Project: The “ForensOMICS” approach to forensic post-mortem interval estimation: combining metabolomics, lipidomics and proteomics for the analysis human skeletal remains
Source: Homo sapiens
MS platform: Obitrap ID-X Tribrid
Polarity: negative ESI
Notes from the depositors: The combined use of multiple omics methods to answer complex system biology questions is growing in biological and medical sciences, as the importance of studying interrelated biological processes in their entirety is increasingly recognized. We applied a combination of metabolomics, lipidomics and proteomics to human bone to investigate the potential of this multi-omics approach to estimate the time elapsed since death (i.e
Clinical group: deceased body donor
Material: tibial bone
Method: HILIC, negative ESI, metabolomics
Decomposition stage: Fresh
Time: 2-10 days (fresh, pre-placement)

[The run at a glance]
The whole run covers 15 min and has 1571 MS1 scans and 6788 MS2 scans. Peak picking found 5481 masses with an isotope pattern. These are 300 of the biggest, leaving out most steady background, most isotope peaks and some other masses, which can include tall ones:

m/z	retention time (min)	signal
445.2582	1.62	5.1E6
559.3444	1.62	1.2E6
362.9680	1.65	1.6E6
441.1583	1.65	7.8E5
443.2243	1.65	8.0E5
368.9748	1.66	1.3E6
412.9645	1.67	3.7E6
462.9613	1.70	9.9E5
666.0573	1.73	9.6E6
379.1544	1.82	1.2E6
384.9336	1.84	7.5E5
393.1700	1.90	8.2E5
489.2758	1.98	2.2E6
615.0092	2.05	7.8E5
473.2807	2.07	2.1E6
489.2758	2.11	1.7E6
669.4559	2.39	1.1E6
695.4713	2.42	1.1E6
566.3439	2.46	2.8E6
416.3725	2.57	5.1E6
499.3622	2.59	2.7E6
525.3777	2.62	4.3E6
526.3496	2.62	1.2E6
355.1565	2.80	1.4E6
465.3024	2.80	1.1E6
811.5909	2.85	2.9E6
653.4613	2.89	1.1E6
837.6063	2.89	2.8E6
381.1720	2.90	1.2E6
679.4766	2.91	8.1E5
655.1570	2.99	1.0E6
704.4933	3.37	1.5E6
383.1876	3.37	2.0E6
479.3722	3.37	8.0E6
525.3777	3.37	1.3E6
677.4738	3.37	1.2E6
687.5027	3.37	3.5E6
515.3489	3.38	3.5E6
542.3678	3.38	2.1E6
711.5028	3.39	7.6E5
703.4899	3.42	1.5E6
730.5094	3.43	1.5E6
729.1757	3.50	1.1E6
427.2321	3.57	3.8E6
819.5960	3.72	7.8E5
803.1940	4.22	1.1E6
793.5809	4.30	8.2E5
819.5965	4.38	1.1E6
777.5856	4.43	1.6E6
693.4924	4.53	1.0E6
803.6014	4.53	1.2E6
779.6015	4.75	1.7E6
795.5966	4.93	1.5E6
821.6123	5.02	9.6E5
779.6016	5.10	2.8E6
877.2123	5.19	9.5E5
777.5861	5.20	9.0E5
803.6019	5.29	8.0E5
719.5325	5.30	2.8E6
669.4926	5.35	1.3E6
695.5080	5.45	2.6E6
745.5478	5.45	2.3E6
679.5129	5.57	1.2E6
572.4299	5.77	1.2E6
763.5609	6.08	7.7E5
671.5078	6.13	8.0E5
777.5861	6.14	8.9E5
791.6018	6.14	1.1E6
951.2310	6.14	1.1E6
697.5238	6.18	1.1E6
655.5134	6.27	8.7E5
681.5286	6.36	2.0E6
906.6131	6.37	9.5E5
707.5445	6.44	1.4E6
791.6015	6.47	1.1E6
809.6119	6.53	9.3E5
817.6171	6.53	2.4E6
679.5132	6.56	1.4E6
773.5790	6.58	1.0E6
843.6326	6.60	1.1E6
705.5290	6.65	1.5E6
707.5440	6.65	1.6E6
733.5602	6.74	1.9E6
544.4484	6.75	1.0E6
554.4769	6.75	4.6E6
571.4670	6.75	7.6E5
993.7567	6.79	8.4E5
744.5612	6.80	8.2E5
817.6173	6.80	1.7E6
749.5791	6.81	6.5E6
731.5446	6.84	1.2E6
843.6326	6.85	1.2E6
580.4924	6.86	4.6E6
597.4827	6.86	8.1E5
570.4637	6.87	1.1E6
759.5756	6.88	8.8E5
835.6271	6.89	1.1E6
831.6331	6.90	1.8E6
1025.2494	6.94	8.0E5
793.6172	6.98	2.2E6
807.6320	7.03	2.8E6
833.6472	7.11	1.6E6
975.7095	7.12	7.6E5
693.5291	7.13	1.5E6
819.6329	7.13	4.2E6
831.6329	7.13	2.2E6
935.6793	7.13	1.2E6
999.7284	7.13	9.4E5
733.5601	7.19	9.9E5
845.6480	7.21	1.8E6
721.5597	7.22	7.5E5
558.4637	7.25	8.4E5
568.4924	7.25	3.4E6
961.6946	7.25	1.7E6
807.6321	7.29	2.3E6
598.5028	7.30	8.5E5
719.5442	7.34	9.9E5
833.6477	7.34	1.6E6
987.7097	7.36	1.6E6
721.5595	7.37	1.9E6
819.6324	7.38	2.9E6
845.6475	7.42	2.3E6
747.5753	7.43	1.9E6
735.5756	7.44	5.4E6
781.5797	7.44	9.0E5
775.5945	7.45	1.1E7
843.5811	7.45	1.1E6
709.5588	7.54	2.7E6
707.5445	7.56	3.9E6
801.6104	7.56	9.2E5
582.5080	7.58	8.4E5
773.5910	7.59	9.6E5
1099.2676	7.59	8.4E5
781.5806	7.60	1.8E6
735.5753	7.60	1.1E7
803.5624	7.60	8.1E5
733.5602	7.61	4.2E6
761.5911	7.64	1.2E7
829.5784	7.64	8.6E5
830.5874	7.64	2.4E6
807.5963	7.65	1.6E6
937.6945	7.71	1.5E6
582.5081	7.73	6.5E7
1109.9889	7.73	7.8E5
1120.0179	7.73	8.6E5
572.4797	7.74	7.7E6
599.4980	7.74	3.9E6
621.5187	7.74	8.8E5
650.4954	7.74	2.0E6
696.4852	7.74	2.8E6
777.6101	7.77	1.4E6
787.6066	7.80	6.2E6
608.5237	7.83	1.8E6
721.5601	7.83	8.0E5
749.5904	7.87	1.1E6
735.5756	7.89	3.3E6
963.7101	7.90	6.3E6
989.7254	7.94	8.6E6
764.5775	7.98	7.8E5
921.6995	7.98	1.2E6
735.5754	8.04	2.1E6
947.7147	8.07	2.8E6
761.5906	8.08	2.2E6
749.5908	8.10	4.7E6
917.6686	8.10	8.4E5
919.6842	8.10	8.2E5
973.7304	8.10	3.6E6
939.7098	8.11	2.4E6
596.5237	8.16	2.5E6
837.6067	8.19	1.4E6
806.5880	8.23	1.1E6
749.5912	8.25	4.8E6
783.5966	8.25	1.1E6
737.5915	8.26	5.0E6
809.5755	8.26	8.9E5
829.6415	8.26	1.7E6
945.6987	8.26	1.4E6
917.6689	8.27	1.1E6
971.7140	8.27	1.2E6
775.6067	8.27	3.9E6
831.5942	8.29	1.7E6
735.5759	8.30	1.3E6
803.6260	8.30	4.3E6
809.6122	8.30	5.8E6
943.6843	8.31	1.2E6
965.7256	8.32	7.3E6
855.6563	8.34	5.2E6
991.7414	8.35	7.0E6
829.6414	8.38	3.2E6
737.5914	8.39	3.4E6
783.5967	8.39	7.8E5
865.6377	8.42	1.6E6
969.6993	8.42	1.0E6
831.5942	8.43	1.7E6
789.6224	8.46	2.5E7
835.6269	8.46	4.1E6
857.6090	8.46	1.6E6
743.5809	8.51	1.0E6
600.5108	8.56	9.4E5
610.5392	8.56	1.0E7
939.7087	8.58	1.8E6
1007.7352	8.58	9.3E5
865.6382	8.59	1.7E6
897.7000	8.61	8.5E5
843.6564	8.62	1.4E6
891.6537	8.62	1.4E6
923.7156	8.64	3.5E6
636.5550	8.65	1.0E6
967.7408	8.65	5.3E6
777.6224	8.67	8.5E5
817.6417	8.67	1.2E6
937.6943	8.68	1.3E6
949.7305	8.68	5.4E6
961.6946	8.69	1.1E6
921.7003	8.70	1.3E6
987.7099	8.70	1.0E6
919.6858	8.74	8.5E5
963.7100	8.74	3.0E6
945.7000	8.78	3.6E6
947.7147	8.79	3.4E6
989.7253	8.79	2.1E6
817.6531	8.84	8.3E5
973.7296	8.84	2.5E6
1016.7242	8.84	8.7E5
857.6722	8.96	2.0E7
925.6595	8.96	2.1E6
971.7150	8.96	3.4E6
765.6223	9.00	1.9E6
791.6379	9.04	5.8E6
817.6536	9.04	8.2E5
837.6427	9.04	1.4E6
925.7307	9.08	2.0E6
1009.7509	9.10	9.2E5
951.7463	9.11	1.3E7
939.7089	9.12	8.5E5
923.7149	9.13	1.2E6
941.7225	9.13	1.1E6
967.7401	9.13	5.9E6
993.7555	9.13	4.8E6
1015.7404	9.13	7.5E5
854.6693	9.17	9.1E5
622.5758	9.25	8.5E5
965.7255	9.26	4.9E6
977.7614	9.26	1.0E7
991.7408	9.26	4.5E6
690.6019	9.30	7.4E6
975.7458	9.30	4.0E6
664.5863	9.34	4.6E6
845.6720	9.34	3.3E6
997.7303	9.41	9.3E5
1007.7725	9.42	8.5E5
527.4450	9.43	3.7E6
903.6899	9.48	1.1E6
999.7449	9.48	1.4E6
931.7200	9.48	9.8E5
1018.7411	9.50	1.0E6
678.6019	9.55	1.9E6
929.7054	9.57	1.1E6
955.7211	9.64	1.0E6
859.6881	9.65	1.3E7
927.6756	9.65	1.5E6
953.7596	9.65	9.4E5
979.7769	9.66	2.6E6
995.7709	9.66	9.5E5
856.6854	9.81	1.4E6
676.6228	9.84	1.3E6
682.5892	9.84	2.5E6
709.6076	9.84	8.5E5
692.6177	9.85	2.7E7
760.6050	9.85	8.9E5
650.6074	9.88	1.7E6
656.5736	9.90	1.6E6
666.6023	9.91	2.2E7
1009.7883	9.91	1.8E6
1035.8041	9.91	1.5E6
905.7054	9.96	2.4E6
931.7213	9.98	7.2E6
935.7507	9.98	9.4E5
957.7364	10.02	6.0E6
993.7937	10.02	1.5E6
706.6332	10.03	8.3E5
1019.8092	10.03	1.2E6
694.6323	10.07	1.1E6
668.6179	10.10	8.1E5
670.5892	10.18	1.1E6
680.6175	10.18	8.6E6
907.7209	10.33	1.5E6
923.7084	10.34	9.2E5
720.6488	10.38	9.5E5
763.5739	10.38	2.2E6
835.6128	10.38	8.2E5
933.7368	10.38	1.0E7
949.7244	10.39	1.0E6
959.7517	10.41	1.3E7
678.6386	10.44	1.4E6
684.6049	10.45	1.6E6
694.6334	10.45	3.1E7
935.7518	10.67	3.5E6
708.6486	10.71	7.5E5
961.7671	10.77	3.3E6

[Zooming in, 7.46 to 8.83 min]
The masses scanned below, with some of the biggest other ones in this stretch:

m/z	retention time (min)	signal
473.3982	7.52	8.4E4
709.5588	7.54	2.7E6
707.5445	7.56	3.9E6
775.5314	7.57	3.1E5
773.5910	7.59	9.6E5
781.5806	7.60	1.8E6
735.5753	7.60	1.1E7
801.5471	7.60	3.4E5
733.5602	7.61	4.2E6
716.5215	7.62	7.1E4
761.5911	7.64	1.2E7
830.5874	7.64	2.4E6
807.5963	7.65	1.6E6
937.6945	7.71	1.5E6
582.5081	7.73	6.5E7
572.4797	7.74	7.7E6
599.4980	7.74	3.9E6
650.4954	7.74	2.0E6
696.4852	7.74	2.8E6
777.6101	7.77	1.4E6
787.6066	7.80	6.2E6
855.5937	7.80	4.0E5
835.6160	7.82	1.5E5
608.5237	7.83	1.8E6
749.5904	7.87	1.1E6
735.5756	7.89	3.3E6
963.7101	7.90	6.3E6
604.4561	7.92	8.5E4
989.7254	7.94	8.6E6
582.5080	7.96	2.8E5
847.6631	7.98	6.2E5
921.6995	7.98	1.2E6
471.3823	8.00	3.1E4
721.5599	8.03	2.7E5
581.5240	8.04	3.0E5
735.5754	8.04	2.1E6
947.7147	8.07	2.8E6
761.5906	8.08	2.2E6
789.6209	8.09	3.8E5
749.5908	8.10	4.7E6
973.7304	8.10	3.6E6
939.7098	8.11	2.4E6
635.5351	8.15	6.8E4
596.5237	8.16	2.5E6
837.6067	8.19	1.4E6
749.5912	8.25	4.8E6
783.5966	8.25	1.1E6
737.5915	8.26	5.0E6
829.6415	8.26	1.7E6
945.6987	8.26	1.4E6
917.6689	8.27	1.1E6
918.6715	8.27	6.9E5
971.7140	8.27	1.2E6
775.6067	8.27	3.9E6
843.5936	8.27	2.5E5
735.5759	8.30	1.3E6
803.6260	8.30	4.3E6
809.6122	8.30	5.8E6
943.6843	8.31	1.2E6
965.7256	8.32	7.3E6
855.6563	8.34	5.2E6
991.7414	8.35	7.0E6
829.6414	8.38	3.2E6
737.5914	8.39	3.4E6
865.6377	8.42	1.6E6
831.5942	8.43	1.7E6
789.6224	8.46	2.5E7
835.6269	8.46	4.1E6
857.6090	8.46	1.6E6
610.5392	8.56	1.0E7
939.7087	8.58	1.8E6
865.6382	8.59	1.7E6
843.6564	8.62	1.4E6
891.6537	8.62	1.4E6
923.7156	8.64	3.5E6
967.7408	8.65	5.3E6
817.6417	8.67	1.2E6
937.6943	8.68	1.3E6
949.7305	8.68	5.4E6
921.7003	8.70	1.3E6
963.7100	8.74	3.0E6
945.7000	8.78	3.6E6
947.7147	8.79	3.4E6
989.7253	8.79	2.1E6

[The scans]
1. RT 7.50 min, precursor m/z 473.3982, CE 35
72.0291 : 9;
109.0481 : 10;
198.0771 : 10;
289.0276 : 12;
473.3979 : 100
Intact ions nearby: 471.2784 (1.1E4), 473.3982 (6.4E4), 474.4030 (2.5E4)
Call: Ion formula probably C31H53O3-. This ion alone may not settle the call.

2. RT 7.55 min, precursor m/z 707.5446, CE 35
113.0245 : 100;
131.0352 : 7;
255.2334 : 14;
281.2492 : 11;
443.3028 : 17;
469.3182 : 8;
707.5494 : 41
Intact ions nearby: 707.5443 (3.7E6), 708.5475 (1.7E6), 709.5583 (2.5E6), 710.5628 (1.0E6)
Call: Ion formula probably C42H75O8-.
Assigned peaks: 113.0245 C5H5O3-; 131.0352 C5H7O4-; 255.2334 C16H31O2-; 281.2492 C18H33O2-; 443.3028 C24H43O7-; 469.3182 C26H45O7-; 707.5494 precursor

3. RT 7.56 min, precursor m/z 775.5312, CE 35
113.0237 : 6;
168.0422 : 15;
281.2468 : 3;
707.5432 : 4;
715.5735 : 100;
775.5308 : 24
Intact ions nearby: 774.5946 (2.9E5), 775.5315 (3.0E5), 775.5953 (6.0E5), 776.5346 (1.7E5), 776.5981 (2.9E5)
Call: Composition C43H76NaO10-; not identified further. This ion alone may not settle the call. Some main peaks are unassigned, so the spectrum may be mixed. The spectrum may be mixed.

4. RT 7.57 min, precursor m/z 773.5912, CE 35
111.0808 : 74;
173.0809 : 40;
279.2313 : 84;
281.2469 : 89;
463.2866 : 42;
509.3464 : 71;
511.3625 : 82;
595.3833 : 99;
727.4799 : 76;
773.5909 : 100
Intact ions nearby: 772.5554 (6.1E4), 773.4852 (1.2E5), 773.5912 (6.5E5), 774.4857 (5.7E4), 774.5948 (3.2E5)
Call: Composition C47H81O8-; not identified further.
Assigned peaks: 111.0808 C7H11O-; 173.0809 C8H13O4-; 279.2313 C18H31O2-; 281.2469 C18H33O2-; 509.3464 C29H49O7-; 511.3625 C29H51O7-; 773.5909 precursor

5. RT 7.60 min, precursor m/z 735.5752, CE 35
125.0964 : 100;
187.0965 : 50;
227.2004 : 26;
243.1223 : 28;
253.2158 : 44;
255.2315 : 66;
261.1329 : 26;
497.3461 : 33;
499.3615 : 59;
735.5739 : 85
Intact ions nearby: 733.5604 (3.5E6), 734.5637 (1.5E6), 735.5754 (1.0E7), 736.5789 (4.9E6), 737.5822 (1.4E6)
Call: Likely formula C44H80O8 ([M-H]-, ion C44H79O8-).
Assigned peaks: 125.0964 C8H13O-; 187.0965 C9H15O4-; 227.2004 C14H27O2-; 243.1223 C12H19O5-; 253.2158 C16H29O2-; 255.2315 C16H31O2-; 261.1329 C12H21O6-; 497.3461 C28H49O7-; 499.3615 C28H51O7-; 735.5739 precursor

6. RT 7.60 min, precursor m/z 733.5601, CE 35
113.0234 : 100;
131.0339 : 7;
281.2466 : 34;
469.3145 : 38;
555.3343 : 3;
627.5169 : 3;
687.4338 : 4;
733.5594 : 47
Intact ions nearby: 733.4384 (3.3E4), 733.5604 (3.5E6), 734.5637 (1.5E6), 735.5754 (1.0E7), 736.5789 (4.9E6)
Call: Likely formula C44H78O8 ([M-H]-, ion C44H77O8-).
Assigned peaks: 113.0234 C5H5O3-; 131.0339 C5H7O4-; 281.2466 C18H33O2-; 469.3145 C26H45O7-; 733.5594 precursor

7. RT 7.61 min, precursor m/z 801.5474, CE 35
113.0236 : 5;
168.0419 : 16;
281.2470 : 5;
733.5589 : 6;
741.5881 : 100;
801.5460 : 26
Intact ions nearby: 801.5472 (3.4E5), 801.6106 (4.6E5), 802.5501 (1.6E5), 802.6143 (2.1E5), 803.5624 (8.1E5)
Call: Appears at about the same time as scan 6, and together they fit one molecule, C44H78O8, as [M-H]- there and [M-H+HCOONa]- here. So this ion is probably C45H78NaO10-.

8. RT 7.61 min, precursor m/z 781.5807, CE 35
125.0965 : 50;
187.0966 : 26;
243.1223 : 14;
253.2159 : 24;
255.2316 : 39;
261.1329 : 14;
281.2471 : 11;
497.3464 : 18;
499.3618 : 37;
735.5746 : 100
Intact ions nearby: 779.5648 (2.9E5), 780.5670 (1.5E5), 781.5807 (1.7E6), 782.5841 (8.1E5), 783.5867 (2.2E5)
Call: Appears at about the same time as scan 5, and the two masses fit one molecule, C44H80O8, as [M-H]- there and [M+HCOO]- here. The ion is then C45H81O10-.
Assigned peaks: 125.0965 C8H13O-; 187.0966 C9H15O4-; 243.1223 C12H19O5-; 253.2159 C16H29O2-; 255.2316 C16H31O2-; 261.1329 C12H21O6-; 281.2471 C18H33O2-; 497.3464 C28H49O7-; 499.3618 C28H51O7-; 735.5746 C44H79O8- loss of CH2O2

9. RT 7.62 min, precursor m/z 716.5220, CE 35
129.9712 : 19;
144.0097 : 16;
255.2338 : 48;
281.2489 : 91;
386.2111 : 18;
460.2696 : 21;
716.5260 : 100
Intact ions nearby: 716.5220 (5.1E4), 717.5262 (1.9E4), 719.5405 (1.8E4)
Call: Likely the lipid PE 34:1 (C39H76NO8P, [M-H]-).
Assigned peaks: 255.2338 C16H31O2-; 281.2489 C18H33O2-; 716.5260 precursor

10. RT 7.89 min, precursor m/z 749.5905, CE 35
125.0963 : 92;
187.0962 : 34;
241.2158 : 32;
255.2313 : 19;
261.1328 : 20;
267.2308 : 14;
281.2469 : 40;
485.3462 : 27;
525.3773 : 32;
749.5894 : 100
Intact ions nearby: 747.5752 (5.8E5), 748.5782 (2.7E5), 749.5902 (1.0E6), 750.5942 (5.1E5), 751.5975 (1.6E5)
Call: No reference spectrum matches. Tentative formulas, best first: C45H81O8- 0.73; C40H81N2O10- 0.10. The first would be C45H82O8 as [M-H]-. Assuming C45H81O8-: assigned product ions: 525.3773 C30H53O7-, 485.3462 C27H49O7-, 281.2469 C18H33O2-, 267.2308 C17H31O2-, 261.1328 C12H21O6-, 255.2313 C16H31O2-, 241.2158 C15H29O2-, 187.0962 C9H15O4-, 125.0963 C8H13O-.

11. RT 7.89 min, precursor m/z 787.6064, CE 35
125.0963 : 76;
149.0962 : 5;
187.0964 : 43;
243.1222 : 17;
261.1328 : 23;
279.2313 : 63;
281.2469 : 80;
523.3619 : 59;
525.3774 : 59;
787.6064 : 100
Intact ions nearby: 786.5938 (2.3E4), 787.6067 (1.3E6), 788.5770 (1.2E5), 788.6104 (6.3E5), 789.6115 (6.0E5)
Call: Ion formula probably C48H83O8-.
Assigned peaks: 125.0963 C8H13O-; 149.0962 C10H13O-; 187.0964 C9H15O4-; 243.1222 C12H19O5-; 261.1328 C12H21O6-; 279.2313 C18H31O2-; 281.2469 C18H33O2-; 523.3619 C30H51O7-; 525.3774 C30H53O7-; 787.6064 precursor

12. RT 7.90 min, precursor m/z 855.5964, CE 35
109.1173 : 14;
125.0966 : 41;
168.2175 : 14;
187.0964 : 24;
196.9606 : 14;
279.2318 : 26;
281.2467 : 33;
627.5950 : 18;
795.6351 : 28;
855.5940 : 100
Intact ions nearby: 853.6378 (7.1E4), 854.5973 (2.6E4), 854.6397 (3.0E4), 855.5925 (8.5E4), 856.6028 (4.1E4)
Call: Ion formula probably C49H84NaO10-.
Assigned peaks: 125.0966 C8H13O-; 187.0964 C9H15O4-; 627.5950 C39H79O5-; 855.5940 precursor

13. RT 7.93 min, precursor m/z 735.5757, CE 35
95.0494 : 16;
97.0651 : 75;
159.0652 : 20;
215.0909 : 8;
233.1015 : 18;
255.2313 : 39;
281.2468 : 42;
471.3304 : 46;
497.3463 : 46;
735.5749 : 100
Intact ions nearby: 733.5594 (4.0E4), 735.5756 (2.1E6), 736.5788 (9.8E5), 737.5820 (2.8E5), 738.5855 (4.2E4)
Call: Ion formula probably C44H79O8-.
Assigned peaks: 95.0494 C6H7O-; 97.0651 C6H9O-; 159.0652 C7H11O4-; 215.0909 C10H15O5-; 233.1015 C10H17O6-; 255.2313 C16H31O2-; 281.2468 C18H33O2-; 471.3304 C26H47O7-; 497.3463 C28H49O7-; 735.5749 precursor

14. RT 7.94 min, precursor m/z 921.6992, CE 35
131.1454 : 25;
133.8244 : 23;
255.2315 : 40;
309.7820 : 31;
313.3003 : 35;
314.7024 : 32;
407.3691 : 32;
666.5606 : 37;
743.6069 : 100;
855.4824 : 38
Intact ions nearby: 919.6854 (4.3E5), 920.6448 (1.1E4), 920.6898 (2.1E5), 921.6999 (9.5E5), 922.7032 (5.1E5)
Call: Ion formula probably C61H93O6-.
Assigned peaks: 255.2315 C16H31O2-; 407.3691 C30H47-; 743.6069 C54H79O-

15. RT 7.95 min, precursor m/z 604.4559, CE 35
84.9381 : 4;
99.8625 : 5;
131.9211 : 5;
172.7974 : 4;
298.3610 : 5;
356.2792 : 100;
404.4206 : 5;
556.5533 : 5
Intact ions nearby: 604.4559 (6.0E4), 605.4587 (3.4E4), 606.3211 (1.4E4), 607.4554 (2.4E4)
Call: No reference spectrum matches. Tentative formulas, best first: C36H62NO6- 0.17.

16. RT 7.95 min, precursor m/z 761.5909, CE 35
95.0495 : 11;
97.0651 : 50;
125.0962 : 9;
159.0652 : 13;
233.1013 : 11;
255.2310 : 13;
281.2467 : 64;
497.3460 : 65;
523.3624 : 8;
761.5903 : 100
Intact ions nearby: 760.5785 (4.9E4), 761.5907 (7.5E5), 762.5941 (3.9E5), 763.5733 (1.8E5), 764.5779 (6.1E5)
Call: Ion formula probably C46H81O8-.
Assigned peaks: 95.0495 C6H7O-; 97.0651 C6H9O-; 125.0962 C8H13O-; 159.0652 C7H11O4-; 233.1013 C10H17O6-; 255.2310 C16H31O2-; 281.2467 C18H33O2-; 497.3460 C28H49O7-; 523.3624 C30H51O7-; 761.5903 precursor

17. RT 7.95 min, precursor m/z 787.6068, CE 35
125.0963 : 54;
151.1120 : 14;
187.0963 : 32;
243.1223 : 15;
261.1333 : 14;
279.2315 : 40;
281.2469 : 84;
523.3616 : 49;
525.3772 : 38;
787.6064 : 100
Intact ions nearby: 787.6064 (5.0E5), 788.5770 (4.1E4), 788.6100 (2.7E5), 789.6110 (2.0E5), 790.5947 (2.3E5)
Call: Ion formula probably C48H83O8-.
Assigned peaks: 125.0963 C8H13O-; 151.1120 C10H15O-; 187.0963 C9H15O4-; 243.1223 C12H19O5-; 261.1333 C12H21O6-; 279.2315 C18H31O2-; 281.2469 C18H33O2-; 523.3616 C30H51O7-; 525.3772 C30H53O7-; 787.6064 precursor

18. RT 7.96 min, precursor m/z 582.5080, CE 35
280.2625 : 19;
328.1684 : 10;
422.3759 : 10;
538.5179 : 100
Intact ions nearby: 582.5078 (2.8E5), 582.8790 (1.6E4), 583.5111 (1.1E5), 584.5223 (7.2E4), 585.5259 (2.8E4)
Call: Ion formula probably C35H68NO5-. A better scan would help confirm this.
Assigned peaks: 280.2625 C18H34NO-; 538.5179 C34H68NO3- loss of CO2

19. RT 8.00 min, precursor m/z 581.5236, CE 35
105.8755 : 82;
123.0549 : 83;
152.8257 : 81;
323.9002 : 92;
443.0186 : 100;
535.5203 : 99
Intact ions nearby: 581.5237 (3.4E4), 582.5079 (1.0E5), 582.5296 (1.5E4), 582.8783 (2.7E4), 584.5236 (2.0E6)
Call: Composition C35H69N2O4-; not identified further. A better scan would help confirm this. Some main peaks are unassigned, so the spectrum may be mixed.

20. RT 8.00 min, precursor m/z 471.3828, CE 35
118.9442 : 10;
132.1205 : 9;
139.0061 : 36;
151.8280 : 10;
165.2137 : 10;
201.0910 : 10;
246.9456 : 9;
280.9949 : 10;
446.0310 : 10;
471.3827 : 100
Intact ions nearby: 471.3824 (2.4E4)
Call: Ion formula probably C31H51O3-.

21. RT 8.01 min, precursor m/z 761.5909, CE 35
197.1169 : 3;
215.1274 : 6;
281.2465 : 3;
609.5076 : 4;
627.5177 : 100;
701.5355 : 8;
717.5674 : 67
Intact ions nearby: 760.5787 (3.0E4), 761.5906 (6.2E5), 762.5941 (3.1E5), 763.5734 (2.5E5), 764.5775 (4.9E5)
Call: Ion formula probably C46H81O8-.
Assigned peaks: 215.1274 C11H19O4-; 609.5076 C37H69O6-; 701.5355 C43H73O7- loss of C3H8O; 717.5674 C44H77O7- loss of C2H4O

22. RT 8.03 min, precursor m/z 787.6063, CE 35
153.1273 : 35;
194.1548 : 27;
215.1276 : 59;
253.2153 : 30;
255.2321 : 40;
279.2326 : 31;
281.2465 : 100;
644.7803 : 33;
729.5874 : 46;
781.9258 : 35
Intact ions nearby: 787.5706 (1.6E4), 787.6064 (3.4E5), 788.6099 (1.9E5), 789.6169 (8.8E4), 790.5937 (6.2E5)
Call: Ion formula probably C48H83O8-.
Assigned peaks: 153.1273 C10H17O-; 215.1276 C11H19O4-; 253.2153 C16H29O2-; 255.2321 C16H31O2-; 279.2326 C18H31O2-; 281.2465 C18H33O2-

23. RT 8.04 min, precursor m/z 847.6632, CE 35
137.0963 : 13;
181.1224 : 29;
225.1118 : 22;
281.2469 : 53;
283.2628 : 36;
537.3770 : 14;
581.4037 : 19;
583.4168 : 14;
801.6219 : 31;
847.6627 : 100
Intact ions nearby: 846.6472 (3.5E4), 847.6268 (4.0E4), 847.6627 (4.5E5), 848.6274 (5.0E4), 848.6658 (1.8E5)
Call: Ion formula probably C51H91O9-.
Assigned peaks: 137.0963 C9H13O-; 181.1224 C11H17O2-; 225.1118 C12H17O4-; 281.2469 C18H33O2-; 283.2628 C18H35O2-; 537.3770 C31H53O7-; 581.4037 C33H57O8-; 583.4168 C33H59O8-; 801.6219 C49H85O8- loss of C2H6O; 847.6627 precursor

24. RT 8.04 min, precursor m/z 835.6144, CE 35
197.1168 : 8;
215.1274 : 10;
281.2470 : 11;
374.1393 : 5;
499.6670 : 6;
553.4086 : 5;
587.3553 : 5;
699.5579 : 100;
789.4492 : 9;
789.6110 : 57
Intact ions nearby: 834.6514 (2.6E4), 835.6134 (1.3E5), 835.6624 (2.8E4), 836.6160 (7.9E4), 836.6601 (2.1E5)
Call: Ion formula probably C44H88N2O10P-. This ion alone may not settle the call.
Assigned peaks: 197.1168 C11H17O3-; 215.1274 C11H19O4-; 281.2470 C18H33O2-; 789.6110 C43H86N2O8P- loss of CH2O2

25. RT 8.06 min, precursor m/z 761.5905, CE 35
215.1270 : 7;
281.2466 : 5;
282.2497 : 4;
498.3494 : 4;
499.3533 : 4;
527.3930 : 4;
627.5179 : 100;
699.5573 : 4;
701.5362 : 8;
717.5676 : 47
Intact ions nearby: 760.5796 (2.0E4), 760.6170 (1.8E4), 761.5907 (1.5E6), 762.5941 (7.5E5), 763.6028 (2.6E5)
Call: Ion formula probably C46H81O8-.
Assigned peaks: 215.1270 C11H19O4-; 281.2466 C18H33O2-; 527.3930 C30H55O7-; 701.5362 C43H73O7- loss of C3H8O; 717.5676 C44H77O7- loss of C2H4O

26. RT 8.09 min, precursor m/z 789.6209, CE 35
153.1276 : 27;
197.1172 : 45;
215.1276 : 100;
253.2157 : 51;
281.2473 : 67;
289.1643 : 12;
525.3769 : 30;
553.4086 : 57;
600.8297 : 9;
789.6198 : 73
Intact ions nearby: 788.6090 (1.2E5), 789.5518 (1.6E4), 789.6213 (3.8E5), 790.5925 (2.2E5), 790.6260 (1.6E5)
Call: Ion formula probably C48H85O8-.
Assigned peaks: 153.1276 C10H17O-; 197.1172 C11H17O3-; 215.1276 C11H19O4-; 253.2157 C16H29O2-; 281.2473 C18H33O2-; 289.1643 C14H25O6-; 525.3769 C30H53O7-; 553.4086 C32H57O7-; 789.6198 precursor

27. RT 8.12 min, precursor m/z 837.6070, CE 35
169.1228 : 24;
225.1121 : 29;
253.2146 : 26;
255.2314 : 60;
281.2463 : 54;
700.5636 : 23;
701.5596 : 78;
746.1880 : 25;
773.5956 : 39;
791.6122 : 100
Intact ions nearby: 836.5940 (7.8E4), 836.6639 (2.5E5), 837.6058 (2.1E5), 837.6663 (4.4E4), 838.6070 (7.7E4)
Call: Composition C45H87N2NaO8P-; not identified further. This ion alone may not settle the call.
Assigned peaks: 169.1228 C10H17O2-; 255.2314 C16H31O2-

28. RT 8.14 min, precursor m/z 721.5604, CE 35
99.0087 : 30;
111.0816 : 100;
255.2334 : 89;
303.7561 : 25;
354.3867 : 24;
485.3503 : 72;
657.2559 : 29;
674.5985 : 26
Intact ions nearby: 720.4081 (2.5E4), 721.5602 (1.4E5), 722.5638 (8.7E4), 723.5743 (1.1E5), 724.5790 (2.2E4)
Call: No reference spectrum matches. Tentative formulas, best first: C43H77O8- 0.78. The first would be C43H78O8 as [M-H]-. Assuming C43H77O8-: assigned product ions: 485.3503 C27H49O7-, 255.2334 C16H31O2-, 111.0816 C7H11O-, 99.0087 C4H3O3-.

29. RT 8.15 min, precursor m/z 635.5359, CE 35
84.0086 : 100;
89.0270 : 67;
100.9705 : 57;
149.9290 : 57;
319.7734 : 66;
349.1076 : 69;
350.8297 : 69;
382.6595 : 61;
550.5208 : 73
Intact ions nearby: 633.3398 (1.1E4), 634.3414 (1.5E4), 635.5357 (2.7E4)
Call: Reads as inorganic or metal-containing ion.

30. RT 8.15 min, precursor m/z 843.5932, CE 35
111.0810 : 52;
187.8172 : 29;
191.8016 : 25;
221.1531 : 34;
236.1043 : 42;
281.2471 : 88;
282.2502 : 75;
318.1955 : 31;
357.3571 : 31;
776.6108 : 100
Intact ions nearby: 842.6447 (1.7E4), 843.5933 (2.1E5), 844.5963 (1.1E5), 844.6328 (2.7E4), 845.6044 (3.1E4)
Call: Ion formula probably C48H84NaO10-. This ion alone may not settle the call.
Assigned peaks: 111.0810 C7H11O-

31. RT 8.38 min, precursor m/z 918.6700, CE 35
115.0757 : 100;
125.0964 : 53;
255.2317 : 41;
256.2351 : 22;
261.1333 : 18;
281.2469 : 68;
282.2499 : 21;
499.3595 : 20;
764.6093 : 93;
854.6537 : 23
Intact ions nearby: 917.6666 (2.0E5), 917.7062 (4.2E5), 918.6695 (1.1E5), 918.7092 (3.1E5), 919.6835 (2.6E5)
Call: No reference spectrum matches. Formula: undetermined. The spectrum may be mixed.

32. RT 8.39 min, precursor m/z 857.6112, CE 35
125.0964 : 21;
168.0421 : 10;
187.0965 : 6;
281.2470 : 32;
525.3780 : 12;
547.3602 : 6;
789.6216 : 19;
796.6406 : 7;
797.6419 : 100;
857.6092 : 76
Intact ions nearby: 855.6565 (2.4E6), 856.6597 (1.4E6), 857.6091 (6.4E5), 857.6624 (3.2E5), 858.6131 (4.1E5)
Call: Composition C49H86NaO10-; not identified further. This ion alone may not settle the call.

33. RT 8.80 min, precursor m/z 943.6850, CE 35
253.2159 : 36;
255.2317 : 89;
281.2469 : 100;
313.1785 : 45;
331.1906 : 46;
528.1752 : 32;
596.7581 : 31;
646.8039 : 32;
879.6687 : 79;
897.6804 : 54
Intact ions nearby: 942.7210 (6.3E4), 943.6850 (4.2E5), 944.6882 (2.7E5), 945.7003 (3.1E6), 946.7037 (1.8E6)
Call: Ion formula probably C54H94F3O9-. This ion alone may not settle the call.
Assigned peaks: 255.2317 C16H31O2-; 897.6804 C53H92F3O7- loss of CH2O2

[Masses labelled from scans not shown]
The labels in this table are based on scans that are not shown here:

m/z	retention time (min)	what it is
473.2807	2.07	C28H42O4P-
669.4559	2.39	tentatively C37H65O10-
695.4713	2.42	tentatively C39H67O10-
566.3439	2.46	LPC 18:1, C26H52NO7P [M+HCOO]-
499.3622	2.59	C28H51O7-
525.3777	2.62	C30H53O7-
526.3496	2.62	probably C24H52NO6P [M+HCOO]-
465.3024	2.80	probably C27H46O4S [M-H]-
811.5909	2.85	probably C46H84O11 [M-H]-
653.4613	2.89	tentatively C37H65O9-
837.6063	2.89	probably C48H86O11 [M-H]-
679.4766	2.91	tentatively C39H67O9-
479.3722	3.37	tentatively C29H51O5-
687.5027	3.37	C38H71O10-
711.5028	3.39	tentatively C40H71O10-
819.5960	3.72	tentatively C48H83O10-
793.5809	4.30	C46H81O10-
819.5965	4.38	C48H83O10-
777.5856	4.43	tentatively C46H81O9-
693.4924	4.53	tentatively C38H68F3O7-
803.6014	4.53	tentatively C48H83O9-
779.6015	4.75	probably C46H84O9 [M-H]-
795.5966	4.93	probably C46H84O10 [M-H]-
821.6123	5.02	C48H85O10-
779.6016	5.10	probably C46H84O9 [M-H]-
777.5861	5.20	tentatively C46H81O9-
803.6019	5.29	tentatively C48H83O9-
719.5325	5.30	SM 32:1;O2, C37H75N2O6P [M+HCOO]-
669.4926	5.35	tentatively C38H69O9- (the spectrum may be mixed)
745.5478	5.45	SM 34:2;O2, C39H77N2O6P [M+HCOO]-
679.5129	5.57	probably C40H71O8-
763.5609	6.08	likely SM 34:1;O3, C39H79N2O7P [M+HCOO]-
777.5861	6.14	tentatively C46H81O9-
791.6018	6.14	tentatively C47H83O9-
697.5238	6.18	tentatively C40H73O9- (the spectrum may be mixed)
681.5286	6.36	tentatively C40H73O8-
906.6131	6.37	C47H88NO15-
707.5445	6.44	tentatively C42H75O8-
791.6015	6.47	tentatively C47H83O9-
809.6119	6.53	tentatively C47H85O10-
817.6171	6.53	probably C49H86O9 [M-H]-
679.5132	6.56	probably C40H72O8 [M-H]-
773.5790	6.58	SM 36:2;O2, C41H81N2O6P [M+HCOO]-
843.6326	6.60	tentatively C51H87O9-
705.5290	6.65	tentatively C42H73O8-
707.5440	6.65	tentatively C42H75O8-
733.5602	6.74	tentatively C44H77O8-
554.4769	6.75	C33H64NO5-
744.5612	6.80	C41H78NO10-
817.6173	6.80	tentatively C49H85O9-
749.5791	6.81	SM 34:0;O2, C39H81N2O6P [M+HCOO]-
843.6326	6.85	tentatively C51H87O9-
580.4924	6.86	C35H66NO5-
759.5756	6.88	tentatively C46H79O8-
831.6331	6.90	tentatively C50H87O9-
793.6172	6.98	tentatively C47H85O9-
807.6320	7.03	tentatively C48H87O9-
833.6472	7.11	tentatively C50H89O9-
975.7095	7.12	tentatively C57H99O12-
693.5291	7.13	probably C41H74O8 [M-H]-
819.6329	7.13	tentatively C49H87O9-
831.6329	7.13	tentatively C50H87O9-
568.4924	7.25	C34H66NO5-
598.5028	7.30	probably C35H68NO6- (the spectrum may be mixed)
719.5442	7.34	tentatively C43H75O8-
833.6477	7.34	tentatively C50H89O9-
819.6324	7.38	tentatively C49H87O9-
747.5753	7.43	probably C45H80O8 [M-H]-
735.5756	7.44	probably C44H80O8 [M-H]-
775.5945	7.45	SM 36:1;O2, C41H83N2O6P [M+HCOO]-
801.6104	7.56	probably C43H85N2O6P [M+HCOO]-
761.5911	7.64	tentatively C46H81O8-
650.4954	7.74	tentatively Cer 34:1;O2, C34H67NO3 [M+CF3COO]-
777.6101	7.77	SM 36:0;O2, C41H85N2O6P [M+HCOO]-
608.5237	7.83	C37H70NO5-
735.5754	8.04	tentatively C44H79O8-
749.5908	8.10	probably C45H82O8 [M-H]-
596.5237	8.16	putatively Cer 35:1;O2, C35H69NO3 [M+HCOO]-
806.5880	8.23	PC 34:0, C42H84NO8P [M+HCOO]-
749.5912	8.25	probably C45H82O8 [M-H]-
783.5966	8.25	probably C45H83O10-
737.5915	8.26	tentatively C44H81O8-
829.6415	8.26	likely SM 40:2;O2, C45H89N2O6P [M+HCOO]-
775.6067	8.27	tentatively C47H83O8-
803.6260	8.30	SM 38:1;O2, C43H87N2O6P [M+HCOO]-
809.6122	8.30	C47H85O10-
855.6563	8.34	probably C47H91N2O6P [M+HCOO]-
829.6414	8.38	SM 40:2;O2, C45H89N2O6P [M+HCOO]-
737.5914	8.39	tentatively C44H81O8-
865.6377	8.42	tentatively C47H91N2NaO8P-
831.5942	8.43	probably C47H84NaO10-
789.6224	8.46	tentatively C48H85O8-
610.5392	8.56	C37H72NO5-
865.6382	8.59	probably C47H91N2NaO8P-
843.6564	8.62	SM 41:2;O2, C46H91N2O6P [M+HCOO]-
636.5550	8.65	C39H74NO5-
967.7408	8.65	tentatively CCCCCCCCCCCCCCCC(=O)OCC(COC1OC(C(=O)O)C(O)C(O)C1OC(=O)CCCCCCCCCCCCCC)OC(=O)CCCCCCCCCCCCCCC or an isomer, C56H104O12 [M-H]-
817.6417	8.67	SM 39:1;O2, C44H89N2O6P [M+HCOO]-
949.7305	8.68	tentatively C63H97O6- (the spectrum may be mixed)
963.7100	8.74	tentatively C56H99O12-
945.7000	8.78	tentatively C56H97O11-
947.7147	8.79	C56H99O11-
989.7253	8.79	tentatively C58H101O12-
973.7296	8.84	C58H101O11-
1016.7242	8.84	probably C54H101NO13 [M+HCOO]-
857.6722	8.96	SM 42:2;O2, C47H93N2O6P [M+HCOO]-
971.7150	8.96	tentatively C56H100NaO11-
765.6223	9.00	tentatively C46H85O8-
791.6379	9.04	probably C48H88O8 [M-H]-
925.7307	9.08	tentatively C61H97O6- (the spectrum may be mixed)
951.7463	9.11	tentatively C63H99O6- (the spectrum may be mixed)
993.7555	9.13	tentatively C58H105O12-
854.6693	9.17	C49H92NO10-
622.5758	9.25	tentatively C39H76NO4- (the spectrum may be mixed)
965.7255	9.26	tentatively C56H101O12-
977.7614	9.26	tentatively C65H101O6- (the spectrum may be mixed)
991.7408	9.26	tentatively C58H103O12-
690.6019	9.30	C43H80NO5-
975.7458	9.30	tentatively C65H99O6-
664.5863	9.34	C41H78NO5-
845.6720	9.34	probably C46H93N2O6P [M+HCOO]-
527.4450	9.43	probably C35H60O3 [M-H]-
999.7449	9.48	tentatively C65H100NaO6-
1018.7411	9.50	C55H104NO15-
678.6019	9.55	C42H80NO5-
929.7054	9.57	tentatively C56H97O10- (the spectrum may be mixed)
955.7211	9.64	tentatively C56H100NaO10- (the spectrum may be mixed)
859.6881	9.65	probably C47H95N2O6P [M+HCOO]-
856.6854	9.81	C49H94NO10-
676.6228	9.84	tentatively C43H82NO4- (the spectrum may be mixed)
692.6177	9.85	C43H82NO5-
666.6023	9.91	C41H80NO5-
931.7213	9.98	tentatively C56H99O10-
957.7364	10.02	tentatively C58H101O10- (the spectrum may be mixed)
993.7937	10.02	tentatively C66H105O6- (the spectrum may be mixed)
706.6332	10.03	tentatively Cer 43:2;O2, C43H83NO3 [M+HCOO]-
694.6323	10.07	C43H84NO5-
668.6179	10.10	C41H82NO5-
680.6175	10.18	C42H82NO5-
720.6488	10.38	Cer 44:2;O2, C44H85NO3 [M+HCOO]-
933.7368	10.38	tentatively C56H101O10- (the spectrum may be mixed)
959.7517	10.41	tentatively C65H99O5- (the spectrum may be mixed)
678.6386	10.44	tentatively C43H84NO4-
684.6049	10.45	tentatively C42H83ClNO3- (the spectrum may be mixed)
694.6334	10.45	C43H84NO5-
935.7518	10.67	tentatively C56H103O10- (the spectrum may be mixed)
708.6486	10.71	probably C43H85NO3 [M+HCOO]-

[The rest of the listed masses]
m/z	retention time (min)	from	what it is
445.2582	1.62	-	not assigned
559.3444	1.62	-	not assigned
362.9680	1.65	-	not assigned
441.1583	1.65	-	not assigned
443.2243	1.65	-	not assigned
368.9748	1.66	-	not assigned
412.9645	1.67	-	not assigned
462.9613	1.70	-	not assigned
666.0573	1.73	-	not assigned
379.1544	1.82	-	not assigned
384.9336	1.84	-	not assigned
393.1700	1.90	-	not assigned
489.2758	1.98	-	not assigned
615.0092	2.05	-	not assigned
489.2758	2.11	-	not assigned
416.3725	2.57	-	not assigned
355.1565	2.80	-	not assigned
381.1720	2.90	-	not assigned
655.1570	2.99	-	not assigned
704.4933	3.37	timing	probably [M+NO3]- of the molecule that gives 687.5027 (C37H70O8)
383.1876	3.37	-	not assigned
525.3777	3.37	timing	probably [M+HCOO]- of the molecule that gives 479.3722 (tentatively C29H52O5)
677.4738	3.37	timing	probably [M+Cl]- of the molecule that gives 687.5027 (C37H70O8)
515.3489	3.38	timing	probably [M+Cl]- of the molecule that gives 479.3722 (tentatively C29H52O5)
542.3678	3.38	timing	probably [M+NO3]- of the molecule that gives 479.3722 (tentatively C29H52O5)
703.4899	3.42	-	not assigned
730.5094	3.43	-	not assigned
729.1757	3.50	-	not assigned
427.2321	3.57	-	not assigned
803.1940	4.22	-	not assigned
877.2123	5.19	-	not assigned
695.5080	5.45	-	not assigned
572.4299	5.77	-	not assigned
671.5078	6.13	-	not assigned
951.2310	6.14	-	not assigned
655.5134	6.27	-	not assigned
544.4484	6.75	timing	probably [M+Cl]- of the molecule that gives 554.4769 (C32H63NO3)
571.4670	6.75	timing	probably [M+NO3]- of the molecule that gives 554.4769 (C32H63NO3)
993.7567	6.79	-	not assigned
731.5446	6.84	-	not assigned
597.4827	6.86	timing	probably [M+NO3]- of the molecule that gives 580.4924 (C34H65NO3)
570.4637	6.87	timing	probably [M+Cl]- of the molecule that gives 580.4924 (C34H65NO3)
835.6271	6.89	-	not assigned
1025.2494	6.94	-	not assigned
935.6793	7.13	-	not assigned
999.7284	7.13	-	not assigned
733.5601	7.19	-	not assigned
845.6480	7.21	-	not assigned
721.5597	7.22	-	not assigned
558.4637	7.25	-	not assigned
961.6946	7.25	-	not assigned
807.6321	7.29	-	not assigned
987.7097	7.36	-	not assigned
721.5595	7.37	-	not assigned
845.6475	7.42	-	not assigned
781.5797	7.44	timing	probably [M+HCOO]- of the molecule that gives 735.5756 (C44H80O8)
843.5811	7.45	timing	probably [M+HCOO+HCOONa]- of the molecule that gives 775.5945 (SM 36:1;O2)
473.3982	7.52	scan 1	tentatively C31H53O3-
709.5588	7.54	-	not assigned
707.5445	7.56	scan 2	tentatively C42H75O8-
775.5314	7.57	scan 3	probably C43H76NaO10- (the spectrum may be mixed)
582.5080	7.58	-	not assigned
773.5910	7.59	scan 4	C47H81O8-
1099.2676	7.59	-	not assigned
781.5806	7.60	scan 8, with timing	probably [M+HCOO]- of the molecule that gives 735.5753 (C44H80O8)
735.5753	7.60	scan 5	probably C44H80O8 [M-H]-
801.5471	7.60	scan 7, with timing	probably [M-H+HCOONa]- of the molecule that gives 733.5602 (C44H78O8)
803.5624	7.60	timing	probably [M-H+HCOONa]- of the molecule that gives 735.5753 (C44H80O8)
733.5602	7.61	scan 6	probably C44H78O8 [M-H]-
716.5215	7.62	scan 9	likely PE 34:1, C39H76NO8P [M-H]-
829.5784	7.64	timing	probably [M-H+HCOONa]- of the molecule that gives 761.5911 (tentatively C46H82O8)
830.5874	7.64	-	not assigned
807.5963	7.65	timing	probably [M+HCOO]- of the molecule that gives 761.5911 (tentatively C46H82O8)
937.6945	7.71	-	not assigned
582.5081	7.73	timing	probably [M+HCOO]- of the molecule that gives 650.4954 (tentatively Cer 34:1;O2)
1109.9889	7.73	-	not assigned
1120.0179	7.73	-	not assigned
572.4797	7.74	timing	probably [M+Cl]- of the molecule that gives 650.4954 (tentatively Cer 34:1;O2)
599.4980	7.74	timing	probably [M+NO3]- of the molecule that gives 650.4954 (tentatively Cer 34:1;O2)
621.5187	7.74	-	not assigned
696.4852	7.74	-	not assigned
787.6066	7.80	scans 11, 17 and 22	tentatively C48H83O8-
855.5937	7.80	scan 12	tentatively C49H84NaO10-
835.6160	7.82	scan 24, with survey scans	probably an isotope peak of 833.6117, and not the ion that its scan alone suggests
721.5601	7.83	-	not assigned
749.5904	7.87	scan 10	not assigned
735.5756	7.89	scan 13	tentatively C44H79O8-
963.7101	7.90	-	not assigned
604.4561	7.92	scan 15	not assigned
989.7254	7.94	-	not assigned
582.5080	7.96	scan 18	tentatively C35H68NO5-
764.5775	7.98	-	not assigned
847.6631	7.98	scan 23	tentatively C51H91O9-
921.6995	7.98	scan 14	tentatively C61H93O6-
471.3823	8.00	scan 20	tentatively C31H51O3-
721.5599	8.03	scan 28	not assigned
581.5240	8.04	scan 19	probably C35H69N2O4- (the spectrum may be mixed)
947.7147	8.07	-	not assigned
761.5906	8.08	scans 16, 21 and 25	tentatively C46H81O8-
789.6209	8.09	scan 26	tentatively C48H85O8-
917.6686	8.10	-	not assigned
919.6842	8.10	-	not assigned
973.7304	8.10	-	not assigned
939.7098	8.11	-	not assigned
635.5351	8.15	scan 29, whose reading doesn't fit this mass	not assigned
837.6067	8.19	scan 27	probably C45H87N2NaO8P-
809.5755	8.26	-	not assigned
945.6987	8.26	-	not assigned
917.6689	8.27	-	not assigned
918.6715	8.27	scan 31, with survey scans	probably an isotope peak of 917.6689
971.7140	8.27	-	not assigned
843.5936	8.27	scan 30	tentatively C48H84NaO10-
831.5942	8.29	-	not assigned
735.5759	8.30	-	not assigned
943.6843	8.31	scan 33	tentatively C54H94F3O9-
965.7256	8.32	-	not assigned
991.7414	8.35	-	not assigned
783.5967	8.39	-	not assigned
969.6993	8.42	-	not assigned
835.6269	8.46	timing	probably [M+HCOO]- of the molecule that gives 789.6224 (tentatively C48H86O8)
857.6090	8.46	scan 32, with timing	probably [M-H+HCOONa]- of the molecule that gives 789.6224 (tentatively C48H86O8)
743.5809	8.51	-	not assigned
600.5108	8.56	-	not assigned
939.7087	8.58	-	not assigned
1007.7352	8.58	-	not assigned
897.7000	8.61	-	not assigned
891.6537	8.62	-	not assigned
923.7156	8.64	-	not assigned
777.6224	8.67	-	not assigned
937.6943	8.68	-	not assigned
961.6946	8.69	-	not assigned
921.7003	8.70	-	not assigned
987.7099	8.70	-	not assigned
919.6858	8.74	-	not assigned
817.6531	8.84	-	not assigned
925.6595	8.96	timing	probably [M+HCOO+HCOONa]- of the molecule that gives 857.6722 (SM 42:2;O2)
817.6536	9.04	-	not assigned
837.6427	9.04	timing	probably [M+HCOO]- of the molecule that gives 791.6379 (C48H88O8)
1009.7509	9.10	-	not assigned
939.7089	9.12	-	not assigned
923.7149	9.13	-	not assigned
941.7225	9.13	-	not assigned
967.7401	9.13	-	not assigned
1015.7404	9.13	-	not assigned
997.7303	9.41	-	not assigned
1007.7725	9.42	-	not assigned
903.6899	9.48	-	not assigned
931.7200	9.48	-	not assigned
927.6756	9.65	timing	probably [M+HCOO+HCOONa]- of the molecule that gives 859.6881 (C47H95N2O6P)
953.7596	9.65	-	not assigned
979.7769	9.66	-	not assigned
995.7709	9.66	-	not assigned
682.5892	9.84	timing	probably [M+Cl]- of the molecule that gives 692.6177 (C42H81NO3)
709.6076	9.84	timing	probably [M+NO3]- of the molecule that gives 692.6177 (C42H81NO3)
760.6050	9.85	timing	probably [M+HCOO+HCOONa]- of the molecule that gives 692.6177 (C42H81NO3)
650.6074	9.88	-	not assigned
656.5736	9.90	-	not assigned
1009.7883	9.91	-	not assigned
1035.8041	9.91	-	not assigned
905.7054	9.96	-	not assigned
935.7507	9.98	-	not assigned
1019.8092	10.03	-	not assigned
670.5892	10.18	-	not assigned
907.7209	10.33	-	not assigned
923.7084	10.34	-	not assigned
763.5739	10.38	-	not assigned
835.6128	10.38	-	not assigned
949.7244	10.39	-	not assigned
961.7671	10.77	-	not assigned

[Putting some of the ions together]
- At 3.37 min, 4 masses probably come from one molecule, C29H52O5: 479.3722 [M-H]-, 525.3777 [M+HCOO]-, 515.3489 [M+Cl]- and 542.3678 [M+NO3]-.
- At 3.37 min, 3 masses probably come from one molecule, C37H70O8: 687.5027 [M+HCOO]-, 677.4738 [M+Cl]- and 704.4933 [M+NO3]-.
- At 6.75 min, 3 masses probably come from one molecule, C32H63NO3: 554.4769 [M+HCOO]-, 544.4484 [M+Cl]- and 571.4670 [M+NO3]-.
- At 6.86 min, 3 masses probably come from one molecule, C34H65NO3: 580.4924 [M+HCOO]-, 570.4637 [M+Cl]- and 597.4827 [M+NO3]-.
- At 7.44 min, 2 masses probably come from one molecule, C44H80O8: 735.5756 [M-H]- and 781.5797 [M+HCOO]-.
- At 7.45 min, 2 masses probably come from one molecule, SM 36:1;O2 (C41H83N2O6P): 775.5945 [M+HCOO]- and 843.5811 [M+HCOO+HCOONa]-.
- At 7.60 min, 3 masses probably come from one molecule, C44H80O8: 735.5753 [M-H]-, 781.5806 [M+HCOO]- and 803.5624 [M-H+HCOONa]-.
- At 7.61 min, 2 masses probably come from one molecule, C44H78O8: 733.5602 [M-H]- and 801.5471 [M-H+HCOONa]-.
- At 7.64 min, 3 masses probably come from one molecule, C46H82O8: 761.5911 [M-H]-, 807.5963 [M+HCOO]- and 829.5784 [M-H+HCOONa]-.
- At 7.74 min, 4 masses probably come from one molecule, tentatively Cer 34:1;O2 (C34H67NO3): 650.4954 [M+CF3COO]-, 582.5081 [M+HCOO]-, 572.4797 [M+Cl]- and 599.4980 [M+NO3]-.
- At 8.46 min, 3 masses probably come from one molecule, C48H86O8: 789.6224 [M-H]-, 835.6269 [M+HCOO]- and 857.6090 [M-H+HCOONa]-.
- At 8.96 min, 2 masses probably come from one molecule, SM 42:2;O2 (C47H93N2O6P): 857.6722 [M+HCOO]- and 925.6595 [M+HCOO+HCOONa]-.
- At 9.04 min, 2 masses probably come from one molecule, C48H88O8: 791.6379 [M-H]- and 837.6427 [M+HCOO]-.
- At 9.65 min, 2 masses probably come from one molecule, C47H95N2O6P: 859.6881 [M+HCOO]- and 927.6756 [M+HCOO+HCOONa]-.
- At 9.85 min, 4 masses probably come from one molecule, C42H81NO3: 692.6177 [M+HCOO]-, 682.5892 [M+Cl]-, 709.6076 [M+NO3]- and 760.6050 [M+HCOO+HCOONa]-.